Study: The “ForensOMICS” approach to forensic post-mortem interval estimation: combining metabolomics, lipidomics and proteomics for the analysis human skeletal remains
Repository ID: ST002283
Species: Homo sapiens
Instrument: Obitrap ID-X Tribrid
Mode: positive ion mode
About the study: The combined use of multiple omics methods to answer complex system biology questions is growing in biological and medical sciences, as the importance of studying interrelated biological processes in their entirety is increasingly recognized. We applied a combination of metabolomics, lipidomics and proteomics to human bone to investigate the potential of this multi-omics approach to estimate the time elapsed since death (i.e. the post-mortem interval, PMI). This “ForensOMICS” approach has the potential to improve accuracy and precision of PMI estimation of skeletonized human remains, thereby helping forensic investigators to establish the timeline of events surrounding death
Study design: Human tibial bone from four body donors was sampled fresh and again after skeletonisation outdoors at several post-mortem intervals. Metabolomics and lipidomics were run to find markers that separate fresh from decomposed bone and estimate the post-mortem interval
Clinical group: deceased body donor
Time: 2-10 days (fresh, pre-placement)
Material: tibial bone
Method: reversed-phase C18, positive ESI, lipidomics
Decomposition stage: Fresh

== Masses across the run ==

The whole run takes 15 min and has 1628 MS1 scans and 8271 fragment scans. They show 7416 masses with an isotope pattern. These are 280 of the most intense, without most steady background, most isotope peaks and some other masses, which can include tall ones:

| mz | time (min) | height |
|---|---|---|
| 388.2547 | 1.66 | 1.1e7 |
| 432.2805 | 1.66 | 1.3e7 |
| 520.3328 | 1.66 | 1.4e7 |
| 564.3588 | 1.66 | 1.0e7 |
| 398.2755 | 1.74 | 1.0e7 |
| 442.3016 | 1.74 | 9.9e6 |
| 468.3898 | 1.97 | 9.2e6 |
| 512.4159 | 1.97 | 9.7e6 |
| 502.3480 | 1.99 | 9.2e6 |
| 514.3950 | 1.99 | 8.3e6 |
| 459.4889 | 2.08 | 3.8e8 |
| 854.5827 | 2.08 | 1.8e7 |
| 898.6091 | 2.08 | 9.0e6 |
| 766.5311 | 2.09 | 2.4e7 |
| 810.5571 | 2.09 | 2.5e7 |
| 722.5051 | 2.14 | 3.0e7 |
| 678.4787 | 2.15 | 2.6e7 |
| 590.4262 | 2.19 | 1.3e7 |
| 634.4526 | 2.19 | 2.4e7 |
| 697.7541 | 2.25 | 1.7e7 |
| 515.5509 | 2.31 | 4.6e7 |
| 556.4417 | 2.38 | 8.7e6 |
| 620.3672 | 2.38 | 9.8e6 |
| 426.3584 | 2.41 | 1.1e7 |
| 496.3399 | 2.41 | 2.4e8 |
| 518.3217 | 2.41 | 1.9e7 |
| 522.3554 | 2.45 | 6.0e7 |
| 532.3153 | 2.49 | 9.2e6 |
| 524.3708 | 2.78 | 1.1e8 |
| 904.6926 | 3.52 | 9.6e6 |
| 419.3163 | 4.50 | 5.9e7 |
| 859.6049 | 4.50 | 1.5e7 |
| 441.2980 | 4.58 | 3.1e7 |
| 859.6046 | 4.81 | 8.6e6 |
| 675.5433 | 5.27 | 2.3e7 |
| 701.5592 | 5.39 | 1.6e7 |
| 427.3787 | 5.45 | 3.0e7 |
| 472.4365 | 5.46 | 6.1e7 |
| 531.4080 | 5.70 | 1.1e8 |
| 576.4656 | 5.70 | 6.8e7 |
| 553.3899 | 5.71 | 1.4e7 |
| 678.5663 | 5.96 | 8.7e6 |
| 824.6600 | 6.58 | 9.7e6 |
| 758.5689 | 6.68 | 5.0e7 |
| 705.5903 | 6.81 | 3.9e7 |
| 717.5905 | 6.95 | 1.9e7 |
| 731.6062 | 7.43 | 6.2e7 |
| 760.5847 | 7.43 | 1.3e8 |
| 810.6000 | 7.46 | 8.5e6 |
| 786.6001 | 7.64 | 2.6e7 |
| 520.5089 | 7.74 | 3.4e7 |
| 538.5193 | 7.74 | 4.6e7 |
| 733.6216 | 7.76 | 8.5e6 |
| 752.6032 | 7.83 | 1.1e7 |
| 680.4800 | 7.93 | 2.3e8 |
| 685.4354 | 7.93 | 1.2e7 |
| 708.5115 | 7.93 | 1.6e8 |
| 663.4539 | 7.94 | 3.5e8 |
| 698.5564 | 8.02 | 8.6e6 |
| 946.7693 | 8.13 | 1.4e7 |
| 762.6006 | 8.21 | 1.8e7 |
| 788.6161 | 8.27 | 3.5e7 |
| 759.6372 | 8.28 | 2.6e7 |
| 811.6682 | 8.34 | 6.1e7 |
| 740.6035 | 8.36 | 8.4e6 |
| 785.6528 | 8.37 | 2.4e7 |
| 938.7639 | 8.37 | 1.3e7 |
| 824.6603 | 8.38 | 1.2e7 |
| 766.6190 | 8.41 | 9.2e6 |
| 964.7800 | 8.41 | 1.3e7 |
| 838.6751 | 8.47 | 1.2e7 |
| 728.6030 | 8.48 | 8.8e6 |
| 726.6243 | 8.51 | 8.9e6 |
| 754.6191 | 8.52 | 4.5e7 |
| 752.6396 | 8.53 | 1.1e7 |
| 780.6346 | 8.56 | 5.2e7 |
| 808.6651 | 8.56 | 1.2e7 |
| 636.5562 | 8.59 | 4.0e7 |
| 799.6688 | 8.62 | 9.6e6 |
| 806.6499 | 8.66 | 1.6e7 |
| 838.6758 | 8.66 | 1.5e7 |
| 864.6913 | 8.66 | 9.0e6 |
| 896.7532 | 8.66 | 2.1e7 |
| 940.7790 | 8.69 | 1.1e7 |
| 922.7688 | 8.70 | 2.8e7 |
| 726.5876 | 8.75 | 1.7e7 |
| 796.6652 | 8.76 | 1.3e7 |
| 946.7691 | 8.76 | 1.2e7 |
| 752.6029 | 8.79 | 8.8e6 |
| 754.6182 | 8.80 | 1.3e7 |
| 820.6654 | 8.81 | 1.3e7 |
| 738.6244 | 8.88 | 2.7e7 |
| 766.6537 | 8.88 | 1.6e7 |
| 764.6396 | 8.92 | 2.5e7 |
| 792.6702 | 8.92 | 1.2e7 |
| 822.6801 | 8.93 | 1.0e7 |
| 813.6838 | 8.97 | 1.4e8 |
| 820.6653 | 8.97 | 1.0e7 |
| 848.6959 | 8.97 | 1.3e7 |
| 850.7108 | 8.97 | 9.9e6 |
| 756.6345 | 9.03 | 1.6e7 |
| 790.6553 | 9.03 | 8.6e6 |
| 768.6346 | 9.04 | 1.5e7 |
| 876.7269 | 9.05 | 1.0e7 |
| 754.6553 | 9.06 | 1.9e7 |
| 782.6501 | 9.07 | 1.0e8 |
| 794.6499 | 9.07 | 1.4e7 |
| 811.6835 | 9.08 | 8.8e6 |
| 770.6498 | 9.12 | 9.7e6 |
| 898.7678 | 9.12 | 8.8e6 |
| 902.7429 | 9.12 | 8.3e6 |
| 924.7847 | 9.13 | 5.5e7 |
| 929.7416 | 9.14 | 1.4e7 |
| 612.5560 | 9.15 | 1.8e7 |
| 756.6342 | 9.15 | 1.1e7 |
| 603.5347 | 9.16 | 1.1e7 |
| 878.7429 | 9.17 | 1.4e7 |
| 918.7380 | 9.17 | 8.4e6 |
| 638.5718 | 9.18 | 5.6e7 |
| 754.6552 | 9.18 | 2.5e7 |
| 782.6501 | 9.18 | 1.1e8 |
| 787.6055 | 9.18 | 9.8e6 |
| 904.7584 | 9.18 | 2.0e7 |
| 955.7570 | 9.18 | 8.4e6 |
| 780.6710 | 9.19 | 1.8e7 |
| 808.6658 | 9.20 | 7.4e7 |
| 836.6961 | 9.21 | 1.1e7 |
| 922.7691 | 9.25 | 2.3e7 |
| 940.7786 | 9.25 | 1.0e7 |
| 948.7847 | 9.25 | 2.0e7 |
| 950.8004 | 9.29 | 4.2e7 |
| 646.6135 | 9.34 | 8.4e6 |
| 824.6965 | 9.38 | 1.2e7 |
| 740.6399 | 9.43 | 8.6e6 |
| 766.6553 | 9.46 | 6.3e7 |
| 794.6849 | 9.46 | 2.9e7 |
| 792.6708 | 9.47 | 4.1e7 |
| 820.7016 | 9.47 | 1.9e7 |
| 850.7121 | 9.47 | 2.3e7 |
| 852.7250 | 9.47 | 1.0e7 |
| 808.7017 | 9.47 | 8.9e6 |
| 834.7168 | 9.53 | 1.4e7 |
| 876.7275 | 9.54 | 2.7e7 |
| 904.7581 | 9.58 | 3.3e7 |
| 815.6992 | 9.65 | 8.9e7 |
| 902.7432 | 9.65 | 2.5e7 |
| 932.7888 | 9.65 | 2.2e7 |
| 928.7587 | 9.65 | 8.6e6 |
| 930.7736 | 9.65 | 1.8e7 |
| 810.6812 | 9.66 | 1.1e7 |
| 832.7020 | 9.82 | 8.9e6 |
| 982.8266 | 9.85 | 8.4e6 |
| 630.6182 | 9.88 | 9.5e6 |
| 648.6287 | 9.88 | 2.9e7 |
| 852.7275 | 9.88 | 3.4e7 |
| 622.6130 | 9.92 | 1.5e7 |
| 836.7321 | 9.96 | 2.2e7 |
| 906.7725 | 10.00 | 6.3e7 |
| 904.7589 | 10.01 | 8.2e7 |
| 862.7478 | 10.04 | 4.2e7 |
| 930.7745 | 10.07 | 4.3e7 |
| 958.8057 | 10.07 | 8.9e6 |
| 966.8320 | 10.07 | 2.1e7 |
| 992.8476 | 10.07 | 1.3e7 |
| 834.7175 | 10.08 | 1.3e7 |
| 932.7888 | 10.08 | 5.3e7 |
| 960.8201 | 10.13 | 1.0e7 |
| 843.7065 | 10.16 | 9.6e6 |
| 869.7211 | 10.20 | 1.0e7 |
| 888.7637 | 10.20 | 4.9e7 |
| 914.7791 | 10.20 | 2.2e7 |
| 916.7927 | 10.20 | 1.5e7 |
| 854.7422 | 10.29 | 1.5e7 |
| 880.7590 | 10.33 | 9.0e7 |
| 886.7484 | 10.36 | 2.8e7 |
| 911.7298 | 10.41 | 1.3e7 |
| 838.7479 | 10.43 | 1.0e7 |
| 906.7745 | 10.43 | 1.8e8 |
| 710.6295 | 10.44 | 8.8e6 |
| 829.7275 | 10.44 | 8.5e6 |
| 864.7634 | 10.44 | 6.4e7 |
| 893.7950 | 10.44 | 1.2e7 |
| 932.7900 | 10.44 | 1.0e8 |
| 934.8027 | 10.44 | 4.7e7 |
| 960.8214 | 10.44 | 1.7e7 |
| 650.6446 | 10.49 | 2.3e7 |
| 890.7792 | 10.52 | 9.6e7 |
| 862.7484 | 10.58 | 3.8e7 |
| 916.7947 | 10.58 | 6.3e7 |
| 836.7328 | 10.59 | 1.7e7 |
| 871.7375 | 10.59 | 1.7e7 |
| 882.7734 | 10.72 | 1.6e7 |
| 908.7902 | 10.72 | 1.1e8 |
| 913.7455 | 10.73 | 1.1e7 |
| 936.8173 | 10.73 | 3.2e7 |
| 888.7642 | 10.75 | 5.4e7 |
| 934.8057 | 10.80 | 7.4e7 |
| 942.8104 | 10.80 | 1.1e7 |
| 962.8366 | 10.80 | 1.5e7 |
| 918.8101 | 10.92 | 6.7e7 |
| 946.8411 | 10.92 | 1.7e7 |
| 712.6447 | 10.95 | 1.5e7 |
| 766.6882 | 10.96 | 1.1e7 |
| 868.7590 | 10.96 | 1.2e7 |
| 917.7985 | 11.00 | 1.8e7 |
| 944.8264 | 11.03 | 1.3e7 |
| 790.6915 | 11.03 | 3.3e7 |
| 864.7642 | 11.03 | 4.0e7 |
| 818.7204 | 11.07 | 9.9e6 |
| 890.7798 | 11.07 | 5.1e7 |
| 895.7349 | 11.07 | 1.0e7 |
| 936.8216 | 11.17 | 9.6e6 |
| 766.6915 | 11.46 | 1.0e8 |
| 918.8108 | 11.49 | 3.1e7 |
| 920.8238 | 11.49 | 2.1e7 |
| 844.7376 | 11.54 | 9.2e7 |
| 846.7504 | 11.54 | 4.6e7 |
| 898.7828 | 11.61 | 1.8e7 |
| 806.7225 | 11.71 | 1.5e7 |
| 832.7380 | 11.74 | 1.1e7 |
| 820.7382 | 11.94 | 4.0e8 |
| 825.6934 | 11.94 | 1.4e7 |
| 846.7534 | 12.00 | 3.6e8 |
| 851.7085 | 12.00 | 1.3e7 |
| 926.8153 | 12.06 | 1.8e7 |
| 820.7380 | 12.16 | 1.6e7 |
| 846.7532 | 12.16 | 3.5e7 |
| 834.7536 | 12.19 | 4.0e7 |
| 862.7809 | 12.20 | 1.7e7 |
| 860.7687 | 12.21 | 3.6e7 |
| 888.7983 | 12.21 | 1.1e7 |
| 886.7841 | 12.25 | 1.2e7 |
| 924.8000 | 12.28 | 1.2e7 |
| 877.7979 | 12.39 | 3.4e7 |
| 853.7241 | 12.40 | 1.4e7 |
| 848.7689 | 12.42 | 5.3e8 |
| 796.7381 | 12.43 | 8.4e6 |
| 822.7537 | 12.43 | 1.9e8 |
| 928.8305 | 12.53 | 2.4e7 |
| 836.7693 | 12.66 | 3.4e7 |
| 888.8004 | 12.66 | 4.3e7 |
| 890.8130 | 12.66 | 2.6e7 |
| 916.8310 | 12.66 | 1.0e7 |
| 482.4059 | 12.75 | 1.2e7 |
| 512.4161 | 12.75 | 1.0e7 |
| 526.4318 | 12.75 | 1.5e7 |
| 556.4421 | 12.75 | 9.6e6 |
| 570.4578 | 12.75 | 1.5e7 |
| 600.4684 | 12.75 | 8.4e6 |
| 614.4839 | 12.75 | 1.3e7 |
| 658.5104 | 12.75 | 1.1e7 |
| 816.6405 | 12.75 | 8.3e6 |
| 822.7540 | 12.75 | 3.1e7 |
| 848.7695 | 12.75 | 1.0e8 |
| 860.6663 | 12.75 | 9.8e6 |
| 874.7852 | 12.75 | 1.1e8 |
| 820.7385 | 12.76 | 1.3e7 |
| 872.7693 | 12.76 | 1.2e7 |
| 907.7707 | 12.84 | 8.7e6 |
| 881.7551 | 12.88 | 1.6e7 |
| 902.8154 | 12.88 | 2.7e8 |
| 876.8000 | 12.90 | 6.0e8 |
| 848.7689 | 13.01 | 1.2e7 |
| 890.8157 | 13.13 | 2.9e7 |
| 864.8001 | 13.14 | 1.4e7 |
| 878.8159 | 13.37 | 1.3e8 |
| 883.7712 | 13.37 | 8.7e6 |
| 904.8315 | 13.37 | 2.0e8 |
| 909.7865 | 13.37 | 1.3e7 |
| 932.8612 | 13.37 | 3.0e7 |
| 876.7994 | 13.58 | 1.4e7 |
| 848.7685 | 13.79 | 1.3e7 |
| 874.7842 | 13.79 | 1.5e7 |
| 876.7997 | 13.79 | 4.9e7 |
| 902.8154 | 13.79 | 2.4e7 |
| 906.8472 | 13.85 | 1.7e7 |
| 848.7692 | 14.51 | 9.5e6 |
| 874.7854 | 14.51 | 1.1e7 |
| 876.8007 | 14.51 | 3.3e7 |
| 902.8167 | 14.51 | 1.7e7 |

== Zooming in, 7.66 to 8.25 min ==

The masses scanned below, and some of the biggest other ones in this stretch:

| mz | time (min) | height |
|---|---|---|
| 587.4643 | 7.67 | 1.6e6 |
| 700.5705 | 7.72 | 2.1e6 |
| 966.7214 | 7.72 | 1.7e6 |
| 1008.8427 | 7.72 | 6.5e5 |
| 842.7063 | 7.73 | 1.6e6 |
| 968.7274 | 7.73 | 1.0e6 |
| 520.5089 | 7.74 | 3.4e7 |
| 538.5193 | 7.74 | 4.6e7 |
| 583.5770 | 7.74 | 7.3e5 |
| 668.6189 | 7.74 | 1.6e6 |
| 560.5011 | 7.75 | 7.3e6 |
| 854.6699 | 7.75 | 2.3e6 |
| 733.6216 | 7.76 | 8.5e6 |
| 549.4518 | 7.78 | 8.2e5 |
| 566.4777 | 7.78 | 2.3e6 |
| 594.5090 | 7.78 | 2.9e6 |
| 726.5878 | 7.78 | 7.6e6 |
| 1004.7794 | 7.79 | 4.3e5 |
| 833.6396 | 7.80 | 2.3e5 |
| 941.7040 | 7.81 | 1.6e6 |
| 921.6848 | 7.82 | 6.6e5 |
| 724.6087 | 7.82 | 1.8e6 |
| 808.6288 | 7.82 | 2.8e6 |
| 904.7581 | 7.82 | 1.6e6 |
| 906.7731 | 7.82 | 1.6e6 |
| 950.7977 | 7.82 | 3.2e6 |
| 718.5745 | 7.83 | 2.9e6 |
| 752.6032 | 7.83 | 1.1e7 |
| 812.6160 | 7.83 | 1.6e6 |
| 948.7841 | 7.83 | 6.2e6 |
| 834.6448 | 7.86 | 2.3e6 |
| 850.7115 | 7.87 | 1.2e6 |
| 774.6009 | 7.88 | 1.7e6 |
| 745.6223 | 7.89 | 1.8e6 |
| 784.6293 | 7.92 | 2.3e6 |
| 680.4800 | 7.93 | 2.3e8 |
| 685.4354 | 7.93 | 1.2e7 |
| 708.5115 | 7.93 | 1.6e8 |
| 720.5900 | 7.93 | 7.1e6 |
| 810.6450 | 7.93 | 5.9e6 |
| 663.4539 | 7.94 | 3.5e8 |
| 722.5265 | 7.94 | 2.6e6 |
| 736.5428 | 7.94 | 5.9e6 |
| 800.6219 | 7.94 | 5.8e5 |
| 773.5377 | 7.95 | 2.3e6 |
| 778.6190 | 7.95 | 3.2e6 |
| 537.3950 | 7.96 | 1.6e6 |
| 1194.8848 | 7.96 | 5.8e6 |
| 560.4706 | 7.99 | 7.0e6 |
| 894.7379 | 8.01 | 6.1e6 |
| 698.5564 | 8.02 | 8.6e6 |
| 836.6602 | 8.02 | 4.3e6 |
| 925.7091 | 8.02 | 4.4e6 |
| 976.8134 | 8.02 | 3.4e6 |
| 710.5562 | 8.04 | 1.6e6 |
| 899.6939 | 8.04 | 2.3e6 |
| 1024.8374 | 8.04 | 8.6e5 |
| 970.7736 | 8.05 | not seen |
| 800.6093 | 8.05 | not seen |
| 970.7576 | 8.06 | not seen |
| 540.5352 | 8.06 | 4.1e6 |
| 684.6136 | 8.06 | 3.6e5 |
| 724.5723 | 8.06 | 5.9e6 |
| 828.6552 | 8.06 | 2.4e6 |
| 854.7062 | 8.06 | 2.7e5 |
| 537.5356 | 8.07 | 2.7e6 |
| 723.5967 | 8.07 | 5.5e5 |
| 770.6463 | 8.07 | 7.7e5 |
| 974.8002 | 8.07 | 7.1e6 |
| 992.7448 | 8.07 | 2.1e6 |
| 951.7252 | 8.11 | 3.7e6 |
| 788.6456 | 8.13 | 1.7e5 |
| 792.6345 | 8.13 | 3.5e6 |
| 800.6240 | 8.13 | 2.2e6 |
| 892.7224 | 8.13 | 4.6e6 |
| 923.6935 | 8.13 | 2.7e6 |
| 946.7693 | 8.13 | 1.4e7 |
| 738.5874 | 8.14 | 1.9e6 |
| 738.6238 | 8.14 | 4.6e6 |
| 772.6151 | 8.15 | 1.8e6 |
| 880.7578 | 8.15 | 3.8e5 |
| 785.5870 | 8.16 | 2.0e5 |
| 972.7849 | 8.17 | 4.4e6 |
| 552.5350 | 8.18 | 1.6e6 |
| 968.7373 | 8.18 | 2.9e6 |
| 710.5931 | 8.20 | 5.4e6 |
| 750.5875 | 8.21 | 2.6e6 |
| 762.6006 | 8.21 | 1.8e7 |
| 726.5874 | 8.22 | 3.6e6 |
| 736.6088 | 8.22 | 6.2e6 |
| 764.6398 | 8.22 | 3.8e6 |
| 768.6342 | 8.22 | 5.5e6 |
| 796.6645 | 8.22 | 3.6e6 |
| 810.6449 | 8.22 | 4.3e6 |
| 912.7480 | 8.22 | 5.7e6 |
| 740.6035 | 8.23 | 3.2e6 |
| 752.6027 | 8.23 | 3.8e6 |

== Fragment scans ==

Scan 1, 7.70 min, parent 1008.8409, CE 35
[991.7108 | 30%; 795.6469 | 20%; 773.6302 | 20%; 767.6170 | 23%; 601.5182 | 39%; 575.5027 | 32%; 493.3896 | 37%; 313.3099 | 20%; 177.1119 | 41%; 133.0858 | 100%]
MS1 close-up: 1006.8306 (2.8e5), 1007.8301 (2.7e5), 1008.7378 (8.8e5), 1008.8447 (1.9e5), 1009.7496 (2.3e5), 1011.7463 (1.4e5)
No annotation. The spectrum may be mixed.

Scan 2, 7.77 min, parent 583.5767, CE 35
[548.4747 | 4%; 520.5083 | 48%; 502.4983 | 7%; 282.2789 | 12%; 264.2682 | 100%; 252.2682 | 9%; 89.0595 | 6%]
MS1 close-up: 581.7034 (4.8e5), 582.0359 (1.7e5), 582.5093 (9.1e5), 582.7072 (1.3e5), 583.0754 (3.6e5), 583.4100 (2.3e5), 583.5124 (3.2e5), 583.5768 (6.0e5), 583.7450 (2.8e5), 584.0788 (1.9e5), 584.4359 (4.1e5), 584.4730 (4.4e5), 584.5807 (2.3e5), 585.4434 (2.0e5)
A weak lead: Cer 36:1;O2, C36H71NO3, [M+NH4]+. The spectrum may be mixed.
Fragment ions:
- 252.2682 C17H34N+
- 264.2682 C18H34N+
- 282.2789 C18H36NO+
- 502.4983 C34H64NO+
- 520.5083 C34H66NO2+

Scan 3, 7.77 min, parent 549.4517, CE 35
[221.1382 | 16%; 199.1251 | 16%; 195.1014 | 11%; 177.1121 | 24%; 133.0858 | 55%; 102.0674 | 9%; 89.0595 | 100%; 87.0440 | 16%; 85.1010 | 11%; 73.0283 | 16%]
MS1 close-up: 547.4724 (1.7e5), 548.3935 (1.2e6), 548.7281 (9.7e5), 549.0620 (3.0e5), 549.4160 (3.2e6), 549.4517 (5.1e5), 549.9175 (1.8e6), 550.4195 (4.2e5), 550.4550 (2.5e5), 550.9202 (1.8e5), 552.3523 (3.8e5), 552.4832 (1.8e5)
Best ion formula, uncertain: C34H61O5+. Another ion of the same compound would help confirm this. The spectrum may be mixed.
Fragment ions:
- 73.0283 C3H5O2+
- 85.1010 C6H13+
- 87.0440 C4H7O2+
- 195.1014 C11H15O3+

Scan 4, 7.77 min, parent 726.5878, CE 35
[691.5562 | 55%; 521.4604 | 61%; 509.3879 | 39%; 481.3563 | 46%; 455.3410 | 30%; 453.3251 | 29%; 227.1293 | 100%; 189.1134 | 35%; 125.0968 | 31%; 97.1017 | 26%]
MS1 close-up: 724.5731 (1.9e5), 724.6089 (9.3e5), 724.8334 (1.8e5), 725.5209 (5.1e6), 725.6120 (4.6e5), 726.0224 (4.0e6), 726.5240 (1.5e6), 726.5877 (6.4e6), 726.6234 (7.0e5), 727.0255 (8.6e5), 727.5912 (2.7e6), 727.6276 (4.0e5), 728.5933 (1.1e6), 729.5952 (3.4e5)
Best ion formula, uncertain: C42H80NO8+. The spectrum may be mixed.

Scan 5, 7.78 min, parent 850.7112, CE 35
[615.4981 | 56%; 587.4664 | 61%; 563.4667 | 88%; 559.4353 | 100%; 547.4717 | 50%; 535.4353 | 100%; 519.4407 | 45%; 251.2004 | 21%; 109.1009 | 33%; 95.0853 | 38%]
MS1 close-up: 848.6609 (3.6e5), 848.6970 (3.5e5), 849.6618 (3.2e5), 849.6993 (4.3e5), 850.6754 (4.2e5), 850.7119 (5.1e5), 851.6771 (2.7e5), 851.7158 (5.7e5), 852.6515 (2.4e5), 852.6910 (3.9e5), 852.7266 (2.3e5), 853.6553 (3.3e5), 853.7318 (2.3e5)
Best ion formula, uncertain: C51H96NO8+.
Fragment ions:
- 95.0853 C7H11+
- 109.1009 C8H13+
- 251.2004 C16H27O2+
- 519.4407 C33H59O4+
- 535.4353 C33H59O5+
- 547.4717 C35H63O4+
- 563.4667 C35H63O5+

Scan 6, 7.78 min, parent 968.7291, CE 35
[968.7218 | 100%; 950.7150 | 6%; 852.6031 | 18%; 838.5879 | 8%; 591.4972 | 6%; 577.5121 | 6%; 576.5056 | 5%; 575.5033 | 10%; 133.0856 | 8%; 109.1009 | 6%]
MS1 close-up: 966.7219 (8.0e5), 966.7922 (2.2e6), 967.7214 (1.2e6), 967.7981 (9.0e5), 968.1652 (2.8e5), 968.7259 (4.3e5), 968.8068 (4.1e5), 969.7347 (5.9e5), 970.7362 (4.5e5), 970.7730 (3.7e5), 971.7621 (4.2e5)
Precursor loses H2O to 950.7150. By mass alone: 109.1009 C8H13+. The spectrum may be mixed.

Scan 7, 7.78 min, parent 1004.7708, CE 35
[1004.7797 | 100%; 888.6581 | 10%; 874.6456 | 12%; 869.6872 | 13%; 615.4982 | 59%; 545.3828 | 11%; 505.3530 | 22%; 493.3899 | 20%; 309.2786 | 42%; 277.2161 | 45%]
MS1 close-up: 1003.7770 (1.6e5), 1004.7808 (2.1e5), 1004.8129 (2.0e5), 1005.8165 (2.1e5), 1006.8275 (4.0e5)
Unassigned.

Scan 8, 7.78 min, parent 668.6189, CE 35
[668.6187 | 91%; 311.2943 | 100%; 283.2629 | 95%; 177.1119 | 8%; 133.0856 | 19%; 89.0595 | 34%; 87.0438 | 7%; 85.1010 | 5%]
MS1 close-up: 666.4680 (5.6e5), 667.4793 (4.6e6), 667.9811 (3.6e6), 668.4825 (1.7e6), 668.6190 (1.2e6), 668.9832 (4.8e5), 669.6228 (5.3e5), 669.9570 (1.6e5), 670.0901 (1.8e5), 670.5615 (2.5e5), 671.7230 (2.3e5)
Best ion formula, uncertain: C41H82NO5+. The spectrum may be mixed.
Fragment ions:
- 85.1010 C6H13+
- 87.0438 C4H7O2+
- 283.2629 C18H35O2+
- 311.2943 C20H39O2+
- 668.6187 precursor

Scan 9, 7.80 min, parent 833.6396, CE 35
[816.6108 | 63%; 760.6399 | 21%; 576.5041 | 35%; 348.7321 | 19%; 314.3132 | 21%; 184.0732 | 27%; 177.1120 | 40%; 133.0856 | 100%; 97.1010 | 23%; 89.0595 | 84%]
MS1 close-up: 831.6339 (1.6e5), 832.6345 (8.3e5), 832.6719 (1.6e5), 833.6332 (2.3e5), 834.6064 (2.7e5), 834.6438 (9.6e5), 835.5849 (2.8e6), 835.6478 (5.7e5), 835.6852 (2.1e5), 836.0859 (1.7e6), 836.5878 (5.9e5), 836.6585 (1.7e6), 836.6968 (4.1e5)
C42H90NO14+; most likely C42H86O14 as [M+NH4]+. No structure assigned. What was isolated is the M+1 isotope of that ion.

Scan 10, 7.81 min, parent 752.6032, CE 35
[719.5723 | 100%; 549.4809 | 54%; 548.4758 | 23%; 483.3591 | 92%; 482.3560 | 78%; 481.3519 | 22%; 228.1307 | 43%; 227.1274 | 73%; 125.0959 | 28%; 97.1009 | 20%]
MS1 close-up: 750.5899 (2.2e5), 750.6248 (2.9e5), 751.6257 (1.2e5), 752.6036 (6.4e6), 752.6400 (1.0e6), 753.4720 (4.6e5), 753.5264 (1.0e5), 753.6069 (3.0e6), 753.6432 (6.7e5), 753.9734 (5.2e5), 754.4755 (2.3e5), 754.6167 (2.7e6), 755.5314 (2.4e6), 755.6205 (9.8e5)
The ion is C44H82NO8+. This scan alone may not settle the call.

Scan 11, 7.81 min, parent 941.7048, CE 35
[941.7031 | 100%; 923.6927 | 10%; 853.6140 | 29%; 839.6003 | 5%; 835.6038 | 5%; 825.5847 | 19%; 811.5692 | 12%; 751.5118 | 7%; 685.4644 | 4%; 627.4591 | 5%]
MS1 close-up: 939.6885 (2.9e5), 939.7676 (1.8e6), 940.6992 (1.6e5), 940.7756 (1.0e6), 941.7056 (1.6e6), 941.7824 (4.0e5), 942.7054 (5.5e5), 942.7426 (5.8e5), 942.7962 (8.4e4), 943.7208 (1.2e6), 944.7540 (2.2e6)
Precursor loses H2O to 923.6927.

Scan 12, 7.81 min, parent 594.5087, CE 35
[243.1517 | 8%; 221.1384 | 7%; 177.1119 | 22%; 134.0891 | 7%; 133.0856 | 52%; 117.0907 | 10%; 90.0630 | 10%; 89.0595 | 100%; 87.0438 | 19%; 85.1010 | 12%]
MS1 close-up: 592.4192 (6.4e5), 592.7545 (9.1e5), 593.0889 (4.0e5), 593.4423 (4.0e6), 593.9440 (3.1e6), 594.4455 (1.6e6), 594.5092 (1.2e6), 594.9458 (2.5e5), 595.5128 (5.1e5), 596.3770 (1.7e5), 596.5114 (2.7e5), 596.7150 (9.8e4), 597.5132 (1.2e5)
By mass alone: 117.0907 C6H13O2+, 89.0595 C4H9O2+, 87.0438 C4H7O2+, 85.1010 C6H13+. Often a marker: 89.0595 (polyethylene glycol unit); isomers are possible. The spectrum may be mixed.

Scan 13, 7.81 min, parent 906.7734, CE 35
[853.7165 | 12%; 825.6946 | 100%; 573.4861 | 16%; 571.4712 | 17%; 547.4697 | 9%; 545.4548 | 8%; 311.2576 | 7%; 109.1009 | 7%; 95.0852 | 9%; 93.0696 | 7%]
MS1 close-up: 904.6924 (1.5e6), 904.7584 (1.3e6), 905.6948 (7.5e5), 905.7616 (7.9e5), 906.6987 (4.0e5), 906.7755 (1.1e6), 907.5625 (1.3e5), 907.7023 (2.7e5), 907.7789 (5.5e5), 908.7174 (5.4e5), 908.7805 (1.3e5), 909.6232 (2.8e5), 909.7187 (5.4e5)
Best ion formula, uncertain: C55H104NO8+.
Fragment ions:
- 93.0696 C7H9+
- 95.0852 C7H11+
- 109.1009 C8H13+
- 311.2576 C19H35O3+
- 545.4548 C35H61O4+
- 547.4697 C35H63O4+
- 573.4861 C37H65O4+
- 825.6946 C53H93O6+

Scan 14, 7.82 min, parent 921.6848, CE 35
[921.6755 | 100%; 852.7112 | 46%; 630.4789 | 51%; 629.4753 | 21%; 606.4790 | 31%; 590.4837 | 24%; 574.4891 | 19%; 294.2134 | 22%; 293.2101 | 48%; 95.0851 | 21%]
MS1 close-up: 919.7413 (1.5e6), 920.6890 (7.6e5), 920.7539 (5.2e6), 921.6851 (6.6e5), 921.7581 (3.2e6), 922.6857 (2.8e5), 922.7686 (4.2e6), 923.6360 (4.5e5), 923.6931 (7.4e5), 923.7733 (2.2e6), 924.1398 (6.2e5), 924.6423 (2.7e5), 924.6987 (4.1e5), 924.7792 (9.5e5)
By mass alone: 95.0851 C7H11+. The spectrum may be mixed.

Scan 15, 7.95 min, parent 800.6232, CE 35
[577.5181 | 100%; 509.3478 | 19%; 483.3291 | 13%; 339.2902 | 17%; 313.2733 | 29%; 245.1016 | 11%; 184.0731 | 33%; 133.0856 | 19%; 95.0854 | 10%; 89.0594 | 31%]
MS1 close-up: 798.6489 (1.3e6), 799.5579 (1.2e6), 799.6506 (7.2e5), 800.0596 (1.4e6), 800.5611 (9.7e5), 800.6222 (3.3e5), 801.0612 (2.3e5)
By mass alone: 95.0854 C7H11+, 89.0594 C4H9O2+. Often a marker: 89.0594 (polyethylene glycol unit); isomers are possible. The spectrum may be mixed.

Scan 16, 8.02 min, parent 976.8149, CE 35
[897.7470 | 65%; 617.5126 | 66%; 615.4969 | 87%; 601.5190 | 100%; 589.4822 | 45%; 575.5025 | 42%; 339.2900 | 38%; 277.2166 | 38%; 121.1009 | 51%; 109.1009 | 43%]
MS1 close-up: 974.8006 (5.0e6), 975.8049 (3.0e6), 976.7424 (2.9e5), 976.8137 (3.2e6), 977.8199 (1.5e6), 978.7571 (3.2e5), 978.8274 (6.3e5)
Best ion formula, uncertain: C59H110NO9+.
Fragment ions:
- 109.1009 C8H13+
- 121.1009 C9H13+
- 277.2166 C18H29O2+
- 339.2900 C21H39O3+
- 575.5025 C37H67O4+
- 589.4822 C37H65O5+
- 601.5190 C39H69O4+
- 615.4969 C39H67O5+
- 617.5126 C39H69O5+

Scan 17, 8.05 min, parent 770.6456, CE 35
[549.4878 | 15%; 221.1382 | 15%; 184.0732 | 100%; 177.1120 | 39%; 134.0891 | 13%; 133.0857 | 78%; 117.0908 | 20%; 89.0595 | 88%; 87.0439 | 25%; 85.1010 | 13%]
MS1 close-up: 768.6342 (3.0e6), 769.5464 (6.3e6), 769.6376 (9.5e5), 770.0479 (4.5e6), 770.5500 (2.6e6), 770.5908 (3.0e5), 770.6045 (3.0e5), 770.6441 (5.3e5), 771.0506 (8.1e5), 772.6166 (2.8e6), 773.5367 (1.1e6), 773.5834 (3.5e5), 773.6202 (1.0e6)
By mass alone: 117.0908 C6H13O2+, 89.0595 C4H9O2+, 87.0439 C4H7O2+, 85.1010 C6H13+. Often a marker: 89.0595 (polyethylene glycol unit); isomers are possible. The spectrum may be mixed.

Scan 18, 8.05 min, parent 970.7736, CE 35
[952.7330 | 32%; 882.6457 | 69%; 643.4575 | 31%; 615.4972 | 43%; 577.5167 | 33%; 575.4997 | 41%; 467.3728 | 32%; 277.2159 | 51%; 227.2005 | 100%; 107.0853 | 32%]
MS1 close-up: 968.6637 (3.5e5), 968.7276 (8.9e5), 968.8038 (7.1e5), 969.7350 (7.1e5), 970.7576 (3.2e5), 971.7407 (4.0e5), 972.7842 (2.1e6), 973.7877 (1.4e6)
By mass alone: 107.0853 C8H11+.

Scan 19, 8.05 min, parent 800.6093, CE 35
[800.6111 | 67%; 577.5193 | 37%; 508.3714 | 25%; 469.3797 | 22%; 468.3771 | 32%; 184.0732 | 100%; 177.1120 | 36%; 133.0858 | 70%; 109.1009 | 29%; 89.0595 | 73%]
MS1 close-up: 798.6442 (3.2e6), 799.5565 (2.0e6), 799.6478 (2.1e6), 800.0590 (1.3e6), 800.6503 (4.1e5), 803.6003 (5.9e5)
By mass alone: 109.1009 C8H13+, 89.0595 C4H9O2+. Often a marker: 89.0595 (polyethylene glycol unit); isomers are possible.

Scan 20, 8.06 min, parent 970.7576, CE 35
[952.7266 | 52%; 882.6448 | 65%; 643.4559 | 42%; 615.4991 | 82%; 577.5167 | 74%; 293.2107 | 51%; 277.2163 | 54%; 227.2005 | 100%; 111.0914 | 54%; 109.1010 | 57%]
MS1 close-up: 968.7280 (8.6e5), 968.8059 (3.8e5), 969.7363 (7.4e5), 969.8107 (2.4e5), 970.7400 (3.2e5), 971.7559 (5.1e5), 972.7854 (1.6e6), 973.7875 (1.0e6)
Best ion formula, uncertain: C59H105NO7P+. This scan alone may not settle the call.
Fragment ions:
- 109.1010 C8H13+
- 227.2005 C14H27O2+
- 277.2163 C18H29O2+
- 293.2107 C18H29O3+
- 577.5167 C37H69O4+
- 882.6448 C54H91O7P+•
- 952.7266 C59H101O7P+•

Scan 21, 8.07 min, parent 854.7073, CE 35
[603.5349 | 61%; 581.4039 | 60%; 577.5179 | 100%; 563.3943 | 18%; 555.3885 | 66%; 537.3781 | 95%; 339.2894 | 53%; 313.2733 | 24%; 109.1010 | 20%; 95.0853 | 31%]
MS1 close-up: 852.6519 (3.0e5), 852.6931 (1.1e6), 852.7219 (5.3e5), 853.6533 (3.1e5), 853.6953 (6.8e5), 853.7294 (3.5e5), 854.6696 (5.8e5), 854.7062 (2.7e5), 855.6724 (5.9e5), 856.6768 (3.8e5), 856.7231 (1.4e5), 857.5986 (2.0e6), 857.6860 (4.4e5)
Best ion formula, uncertain: C50H96NO9+. The spectrum may be mixed.
Fragment ions:
- 95.0853 C7H11+
- 109.1010 C8H13+
- 313.2733 C19H37O3+
- 339.2894 C21H39O3+
- 555.3885 C31H55O8+
- 577.5179 C37H69O4+
- 603.5349 C39H71O4+

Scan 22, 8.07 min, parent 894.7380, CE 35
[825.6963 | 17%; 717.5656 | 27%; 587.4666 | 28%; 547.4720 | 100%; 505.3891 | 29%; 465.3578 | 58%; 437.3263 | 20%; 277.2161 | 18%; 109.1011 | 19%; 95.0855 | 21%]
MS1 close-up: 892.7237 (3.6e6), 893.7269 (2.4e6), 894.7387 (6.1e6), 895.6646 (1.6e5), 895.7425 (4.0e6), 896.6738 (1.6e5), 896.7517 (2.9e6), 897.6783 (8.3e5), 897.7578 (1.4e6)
By mass alone: 109.1011 C8H13+, 95.0855 C7H11+.

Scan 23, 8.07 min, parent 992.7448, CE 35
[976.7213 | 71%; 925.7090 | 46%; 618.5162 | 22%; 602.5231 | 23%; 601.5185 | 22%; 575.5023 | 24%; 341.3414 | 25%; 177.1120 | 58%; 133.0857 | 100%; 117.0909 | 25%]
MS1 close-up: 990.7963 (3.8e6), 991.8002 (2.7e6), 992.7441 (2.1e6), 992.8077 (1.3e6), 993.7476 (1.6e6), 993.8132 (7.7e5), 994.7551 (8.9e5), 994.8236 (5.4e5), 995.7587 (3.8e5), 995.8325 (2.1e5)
Best ion formula, uncertain: C59H104NNaO7P+. Another ion of the same compound would help confirm this.
Fragment ions:
- 117.0909 C6H13O2+
- 341.3414 C22H45O2+
- 575.5023 C37H67O4+
- 601.5185 C39H69O4+
- 976.7213 C59H102NaO7P+•

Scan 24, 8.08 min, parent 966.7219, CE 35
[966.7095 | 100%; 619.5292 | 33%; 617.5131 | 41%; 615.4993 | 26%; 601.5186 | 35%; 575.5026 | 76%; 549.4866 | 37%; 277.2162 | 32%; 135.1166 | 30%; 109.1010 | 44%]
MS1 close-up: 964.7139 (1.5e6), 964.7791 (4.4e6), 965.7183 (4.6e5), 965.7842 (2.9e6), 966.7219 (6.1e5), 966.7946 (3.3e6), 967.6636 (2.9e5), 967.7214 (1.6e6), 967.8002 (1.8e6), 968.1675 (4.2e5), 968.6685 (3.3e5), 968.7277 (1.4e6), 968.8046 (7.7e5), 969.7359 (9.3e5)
By mass alone: 135.1166 C10H15+, 109.1010 C8H13+. The spectrum may be mixed.

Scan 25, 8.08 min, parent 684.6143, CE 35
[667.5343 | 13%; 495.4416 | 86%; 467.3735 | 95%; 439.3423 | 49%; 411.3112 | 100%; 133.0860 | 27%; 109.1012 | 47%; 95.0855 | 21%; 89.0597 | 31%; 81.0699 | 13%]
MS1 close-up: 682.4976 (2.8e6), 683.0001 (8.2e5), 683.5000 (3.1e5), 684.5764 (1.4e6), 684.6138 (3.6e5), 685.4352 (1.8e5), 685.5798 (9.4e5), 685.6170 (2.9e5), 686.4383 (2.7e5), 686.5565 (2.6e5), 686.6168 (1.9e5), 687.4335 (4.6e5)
Best ion formula, uncertain: C41H82NO6+. Some main peaks are unassigned, so the spectrum may be mixed. The spectrum may be mixed.

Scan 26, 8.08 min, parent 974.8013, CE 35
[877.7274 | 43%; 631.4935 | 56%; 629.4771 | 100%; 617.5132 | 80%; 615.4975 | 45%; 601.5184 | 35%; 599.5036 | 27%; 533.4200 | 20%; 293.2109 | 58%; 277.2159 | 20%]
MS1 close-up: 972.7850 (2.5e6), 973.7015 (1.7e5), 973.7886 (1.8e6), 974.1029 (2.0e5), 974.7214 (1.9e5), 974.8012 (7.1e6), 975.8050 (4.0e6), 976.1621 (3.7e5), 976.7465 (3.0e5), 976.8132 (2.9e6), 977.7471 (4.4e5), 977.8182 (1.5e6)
Unknown.

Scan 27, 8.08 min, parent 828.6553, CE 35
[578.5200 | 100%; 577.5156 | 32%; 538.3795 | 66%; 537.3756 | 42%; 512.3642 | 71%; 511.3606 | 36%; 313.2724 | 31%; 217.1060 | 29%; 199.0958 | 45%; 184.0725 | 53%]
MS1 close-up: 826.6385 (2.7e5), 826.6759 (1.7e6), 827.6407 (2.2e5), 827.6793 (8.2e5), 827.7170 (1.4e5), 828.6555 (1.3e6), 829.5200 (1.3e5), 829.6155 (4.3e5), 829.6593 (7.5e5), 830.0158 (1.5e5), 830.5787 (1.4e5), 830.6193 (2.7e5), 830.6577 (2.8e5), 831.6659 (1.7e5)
No annotation.

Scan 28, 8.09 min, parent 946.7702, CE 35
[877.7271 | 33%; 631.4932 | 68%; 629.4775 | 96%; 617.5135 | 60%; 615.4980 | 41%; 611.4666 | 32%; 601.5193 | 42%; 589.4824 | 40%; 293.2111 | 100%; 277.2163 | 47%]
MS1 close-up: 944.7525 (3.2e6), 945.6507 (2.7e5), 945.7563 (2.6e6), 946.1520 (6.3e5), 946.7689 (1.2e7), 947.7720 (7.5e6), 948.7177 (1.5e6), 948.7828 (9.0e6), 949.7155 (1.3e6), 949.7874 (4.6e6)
Best ion formula, uncertain: C57H104NO9+.
Fragment ions:
- 277.2163 C18H29O2+
- 293.2111 C18H29O3+
- 589.4824 C37H65O5+
- 601.5193 C39H69O4+
- 615.4980 C39H67O5+
- 617.5135 C39H69O5+
- 629.4775 C39H65O6+
- 631.4932 C39H67O6+

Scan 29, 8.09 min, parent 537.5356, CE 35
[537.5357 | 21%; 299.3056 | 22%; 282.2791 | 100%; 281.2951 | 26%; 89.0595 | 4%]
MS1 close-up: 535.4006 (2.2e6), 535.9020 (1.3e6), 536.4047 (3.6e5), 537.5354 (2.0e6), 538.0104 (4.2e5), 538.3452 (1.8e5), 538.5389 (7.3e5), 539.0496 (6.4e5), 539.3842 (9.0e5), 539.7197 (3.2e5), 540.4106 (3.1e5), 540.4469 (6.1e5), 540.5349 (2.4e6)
Likely N-[2-(hexadecanoylamino)ethyl]hexadecanamide, CCCCCCCCCCCCCCCC(=O)NCCNC(=O)CCCCCCCCCCCCCCC or a close isomer (C34H68N2O2, [M+H]+). Class: Fatty Acyls.
Fragment ions:
- 281.2951 C18H37N2+
- 282.2791 C18H36NO+
- 299.3056 C18H39N2O+
- 537.5357 precursor

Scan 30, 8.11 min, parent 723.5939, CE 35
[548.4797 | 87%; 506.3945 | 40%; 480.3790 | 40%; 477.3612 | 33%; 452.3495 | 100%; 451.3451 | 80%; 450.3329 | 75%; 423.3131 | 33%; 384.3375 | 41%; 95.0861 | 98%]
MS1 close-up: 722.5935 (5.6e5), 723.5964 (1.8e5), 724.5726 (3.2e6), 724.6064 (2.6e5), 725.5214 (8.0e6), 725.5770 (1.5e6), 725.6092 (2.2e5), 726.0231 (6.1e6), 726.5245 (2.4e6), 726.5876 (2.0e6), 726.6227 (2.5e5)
Not annotated.

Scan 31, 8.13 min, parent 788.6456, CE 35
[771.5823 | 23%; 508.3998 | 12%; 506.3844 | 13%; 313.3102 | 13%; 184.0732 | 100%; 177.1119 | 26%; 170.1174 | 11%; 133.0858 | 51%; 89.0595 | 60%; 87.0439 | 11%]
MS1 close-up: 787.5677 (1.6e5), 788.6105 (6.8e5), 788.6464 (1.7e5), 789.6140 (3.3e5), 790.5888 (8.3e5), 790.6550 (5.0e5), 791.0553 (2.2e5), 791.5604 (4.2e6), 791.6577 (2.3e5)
By mass alone: 170.1174 C9H16NO2+, 89.0595 C4H9O2+, 87.0439 C4H7O2+. Often a marker: 89.0595 (polyethylene glycol unit); isomers are possible. The spectrum may be mixed.

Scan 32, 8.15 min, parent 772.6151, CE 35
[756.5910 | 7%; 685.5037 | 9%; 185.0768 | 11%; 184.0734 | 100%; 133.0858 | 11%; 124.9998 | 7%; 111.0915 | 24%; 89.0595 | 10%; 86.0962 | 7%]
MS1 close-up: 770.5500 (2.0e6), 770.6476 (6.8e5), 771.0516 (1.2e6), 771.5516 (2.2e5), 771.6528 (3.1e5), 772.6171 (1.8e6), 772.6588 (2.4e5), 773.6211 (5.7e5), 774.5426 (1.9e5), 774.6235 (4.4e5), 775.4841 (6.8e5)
By mass alone: 111.0915 C6H11N2+, 89.0595 C4H9O2+, 86.0962 C5H12N+.

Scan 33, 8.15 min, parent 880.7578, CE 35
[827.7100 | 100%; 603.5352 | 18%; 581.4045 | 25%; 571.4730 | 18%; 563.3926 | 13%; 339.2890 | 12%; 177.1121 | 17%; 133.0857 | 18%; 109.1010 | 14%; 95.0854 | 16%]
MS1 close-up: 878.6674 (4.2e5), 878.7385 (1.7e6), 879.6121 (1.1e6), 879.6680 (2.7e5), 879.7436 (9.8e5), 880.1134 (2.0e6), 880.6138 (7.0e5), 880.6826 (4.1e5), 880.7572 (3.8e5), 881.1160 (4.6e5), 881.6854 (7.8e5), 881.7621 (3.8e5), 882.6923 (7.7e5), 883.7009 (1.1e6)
Best ion formula, uncertain: C53H102NO8+. The spectrum may be mixed.
Fragment ions:
- 95.0854 C7H11+
- 109.1010 C8H13+
- 339.2890 C21H39O3+
- 603.5352 C39H71O4+
- 827.7100 C53H95O6+ (2 H2O + NH3 lost)

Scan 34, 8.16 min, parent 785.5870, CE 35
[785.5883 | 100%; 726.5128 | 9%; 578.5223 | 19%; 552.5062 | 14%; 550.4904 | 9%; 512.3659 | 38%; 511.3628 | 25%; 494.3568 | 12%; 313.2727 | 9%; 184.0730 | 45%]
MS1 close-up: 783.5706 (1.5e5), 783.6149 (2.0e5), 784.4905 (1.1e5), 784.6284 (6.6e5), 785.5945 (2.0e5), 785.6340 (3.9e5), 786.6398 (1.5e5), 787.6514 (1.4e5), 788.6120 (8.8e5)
Unassigned. The spectrum may be mixed.

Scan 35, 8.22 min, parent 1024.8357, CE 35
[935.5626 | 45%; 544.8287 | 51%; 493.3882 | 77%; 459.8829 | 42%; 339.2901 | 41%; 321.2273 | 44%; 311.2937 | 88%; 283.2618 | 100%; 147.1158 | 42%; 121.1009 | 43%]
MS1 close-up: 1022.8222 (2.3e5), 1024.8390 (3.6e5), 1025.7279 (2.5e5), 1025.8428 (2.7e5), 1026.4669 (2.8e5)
Best ion formula, uncertain: C67H110NO6+.
Fragment ions:
- 121.1009 C9H13+
- 147.1158 C11H15+
- 283.2618 C18H35O2+
- 311.2937 C20H39O2+
- 321.2273 C16H33O6+
- 339.2901 C21H39O3+
- 493.3882 C30H53O5+

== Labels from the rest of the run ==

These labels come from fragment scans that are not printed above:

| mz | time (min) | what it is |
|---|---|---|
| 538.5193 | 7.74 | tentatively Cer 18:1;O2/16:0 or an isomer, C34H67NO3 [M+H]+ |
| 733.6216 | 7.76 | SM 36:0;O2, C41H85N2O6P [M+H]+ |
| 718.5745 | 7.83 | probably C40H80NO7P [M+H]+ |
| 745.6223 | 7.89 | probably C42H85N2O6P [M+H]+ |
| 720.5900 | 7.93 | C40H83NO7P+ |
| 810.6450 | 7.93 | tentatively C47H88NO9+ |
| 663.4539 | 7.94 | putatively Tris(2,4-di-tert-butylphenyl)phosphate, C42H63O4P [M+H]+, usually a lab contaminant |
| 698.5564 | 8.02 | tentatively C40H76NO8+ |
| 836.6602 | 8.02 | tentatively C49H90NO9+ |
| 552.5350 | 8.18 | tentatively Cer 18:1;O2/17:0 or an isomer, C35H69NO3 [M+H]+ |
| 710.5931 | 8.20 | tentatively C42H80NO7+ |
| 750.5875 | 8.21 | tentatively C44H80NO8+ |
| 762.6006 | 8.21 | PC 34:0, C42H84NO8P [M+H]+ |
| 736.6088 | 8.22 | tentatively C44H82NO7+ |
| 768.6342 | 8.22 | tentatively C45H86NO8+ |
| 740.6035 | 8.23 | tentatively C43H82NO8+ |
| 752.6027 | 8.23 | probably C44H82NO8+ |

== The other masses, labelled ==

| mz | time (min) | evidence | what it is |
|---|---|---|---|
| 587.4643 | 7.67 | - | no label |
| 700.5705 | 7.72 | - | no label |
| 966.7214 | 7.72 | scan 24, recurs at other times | no label (perhaps background, or a peak's tail) |
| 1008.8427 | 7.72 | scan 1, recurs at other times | no label (perhaps background, or a peak's tail) |
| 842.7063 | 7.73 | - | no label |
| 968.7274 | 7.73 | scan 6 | no label |
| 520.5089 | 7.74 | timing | probably [M+H-H2O]+ of the molecule that gives 538.5193 (tentatively Cer 18:1;O2/16:0 or an isomer) |
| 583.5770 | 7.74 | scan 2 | tentatively Cer 36:1;O2, C36H71NO3 [M+NH4]+ (the spectrum may be mixed) |
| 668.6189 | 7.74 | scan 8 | tentatively C41H82NO5+ (the spectrum may be mixed) |
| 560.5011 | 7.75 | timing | probably [M+Na]+ of the molecule that gives 538.5193 (tentatively Cer 18:1;O2/16:0 or an isomer) |
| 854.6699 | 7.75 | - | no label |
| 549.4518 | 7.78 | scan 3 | tentatively C34H61O5+ (the spectrum may be mixed) |
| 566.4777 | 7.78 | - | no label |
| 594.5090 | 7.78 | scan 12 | no label |
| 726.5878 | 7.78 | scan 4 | tentatively C42H80NO8+ (the spectrum may be mixed) |
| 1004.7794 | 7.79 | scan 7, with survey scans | probably an isotope peak of 1003.7767 |
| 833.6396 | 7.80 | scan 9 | perhaps an isotope peak of C42H90NO14+ |
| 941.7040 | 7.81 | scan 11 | no label |
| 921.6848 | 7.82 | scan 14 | no label |
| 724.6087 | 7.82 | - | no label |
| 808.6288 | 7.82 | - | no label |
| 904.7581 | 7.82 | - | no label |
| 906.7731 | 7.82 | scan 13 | tentatively C55H104NO8+ |
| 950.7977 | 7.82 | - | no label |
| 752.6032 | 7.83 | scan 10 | probably C44H82NO8+ |
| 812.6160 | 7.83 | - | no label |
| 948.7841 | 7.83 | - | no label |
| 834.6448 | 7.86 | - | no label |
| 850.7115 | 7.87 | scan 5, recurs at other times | tentatively C51H96NO8+ (perhaps background, or a peak's tail) |
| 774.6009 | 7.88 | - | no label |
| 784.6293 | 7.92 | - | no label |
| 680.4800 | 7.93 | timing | probably [M+NH4]+ of the molecule that gives 663.4539 (putatively Tris(2,4-di-tert-butylphenyl)phosphate), usually a lab contaminant |
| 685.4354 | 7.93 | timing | probably [M+Na]+ of the molecule that gives 663.4539 (putatively Tris(2,4-di-tert-butylphenyl)phosphate), usually a lab contaminant |
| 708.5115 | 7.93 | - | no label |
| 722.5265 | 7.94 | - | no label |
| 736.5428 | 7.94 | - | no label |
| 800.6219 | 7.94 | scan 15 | no label |
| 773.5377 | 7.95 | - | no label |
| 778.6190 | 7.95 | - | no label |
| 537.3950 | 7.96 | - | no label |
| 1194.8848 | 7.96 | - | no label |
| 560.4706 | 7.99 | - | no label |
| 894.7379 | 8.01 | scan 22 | no label |
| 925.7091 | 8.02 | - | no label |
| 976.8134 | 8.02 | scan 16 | tentatively C59H110NO9+ |
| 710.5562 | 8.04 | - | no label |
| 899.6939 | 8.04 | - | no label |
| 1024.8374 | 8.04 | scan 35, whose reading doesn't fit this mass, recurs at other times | no label (perhaps background, or a peak's tail) |
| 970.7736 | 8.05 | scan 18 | no label |
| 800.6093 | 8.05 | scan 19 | no label |
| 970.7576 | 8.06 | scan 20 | tentatively C59H105NO7P+ (not in the survey scan, so doubtful) |
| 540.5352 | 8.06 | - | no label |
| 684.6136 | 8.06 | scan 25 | tentatively C41H82NO6+ (the spectrum may be mixed) |
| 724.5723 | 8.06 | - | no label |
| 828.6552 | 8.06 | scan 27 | no label |
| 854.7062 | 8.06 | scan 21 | tentatively C50H96NO9+ (the spectrum may be mixed) |
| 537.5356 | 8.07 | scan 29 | likely N-[2-(hexadecanoylamino)ethyl]hexadecanamide or an isomer, C34H68N2O2 [M+H]+, usually a lab contaminant |
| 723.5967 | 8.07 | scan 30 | no label |
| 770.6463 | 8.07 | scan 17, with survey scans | probably an isotope peak of 769.6372 |
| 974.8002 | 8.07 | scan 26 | no label |
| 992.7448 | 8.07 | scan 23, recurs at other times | tentatively C59H104NNaO7P+ (perhaps background, or a peak's tail) |
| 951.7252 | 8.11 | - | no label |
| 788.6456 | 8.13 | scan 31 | no label |
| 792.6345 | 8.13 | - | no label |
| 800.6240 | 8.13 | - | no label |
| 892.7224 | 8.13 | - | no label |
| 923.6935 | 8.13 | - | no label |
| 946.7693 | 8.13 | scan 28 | tentatively C57H104NO9+ |
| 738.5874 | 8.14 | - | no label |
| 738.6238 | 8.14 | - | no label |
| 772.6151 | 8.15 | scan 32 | no label |
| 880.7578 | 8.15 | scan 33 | tentatively C53H102NO8+ (the spectrum may be mixed) |
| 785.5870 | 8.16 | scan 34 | no label |
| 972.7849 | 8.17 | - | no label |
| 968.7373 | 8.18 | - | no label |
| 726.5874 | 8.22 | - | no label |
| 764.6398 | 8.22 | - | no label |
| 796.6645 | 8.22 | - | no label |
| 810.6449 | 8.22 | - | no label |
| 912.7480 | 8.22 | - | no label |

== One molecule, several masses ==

- At 7.74 min, 3 masses probably come from one molecule, tentatively Cer 18:1;O2/16:0 or an isomer (C34H67NO3): 538.5193 [M+H]+, 560.5011 [M+Na]+ and 520.5089 [M+H-H2O]+.
- At 7.94 min, 3 masses probably come from one molecule, putatively Tris(2,4-di-tert-butylphenyl)phosphate (C42H63O4P), usually a lab contaminant: 663.4539 [M+H]+, 685.4354 [M+Na]+ and 680.4800 [M+NH4]+.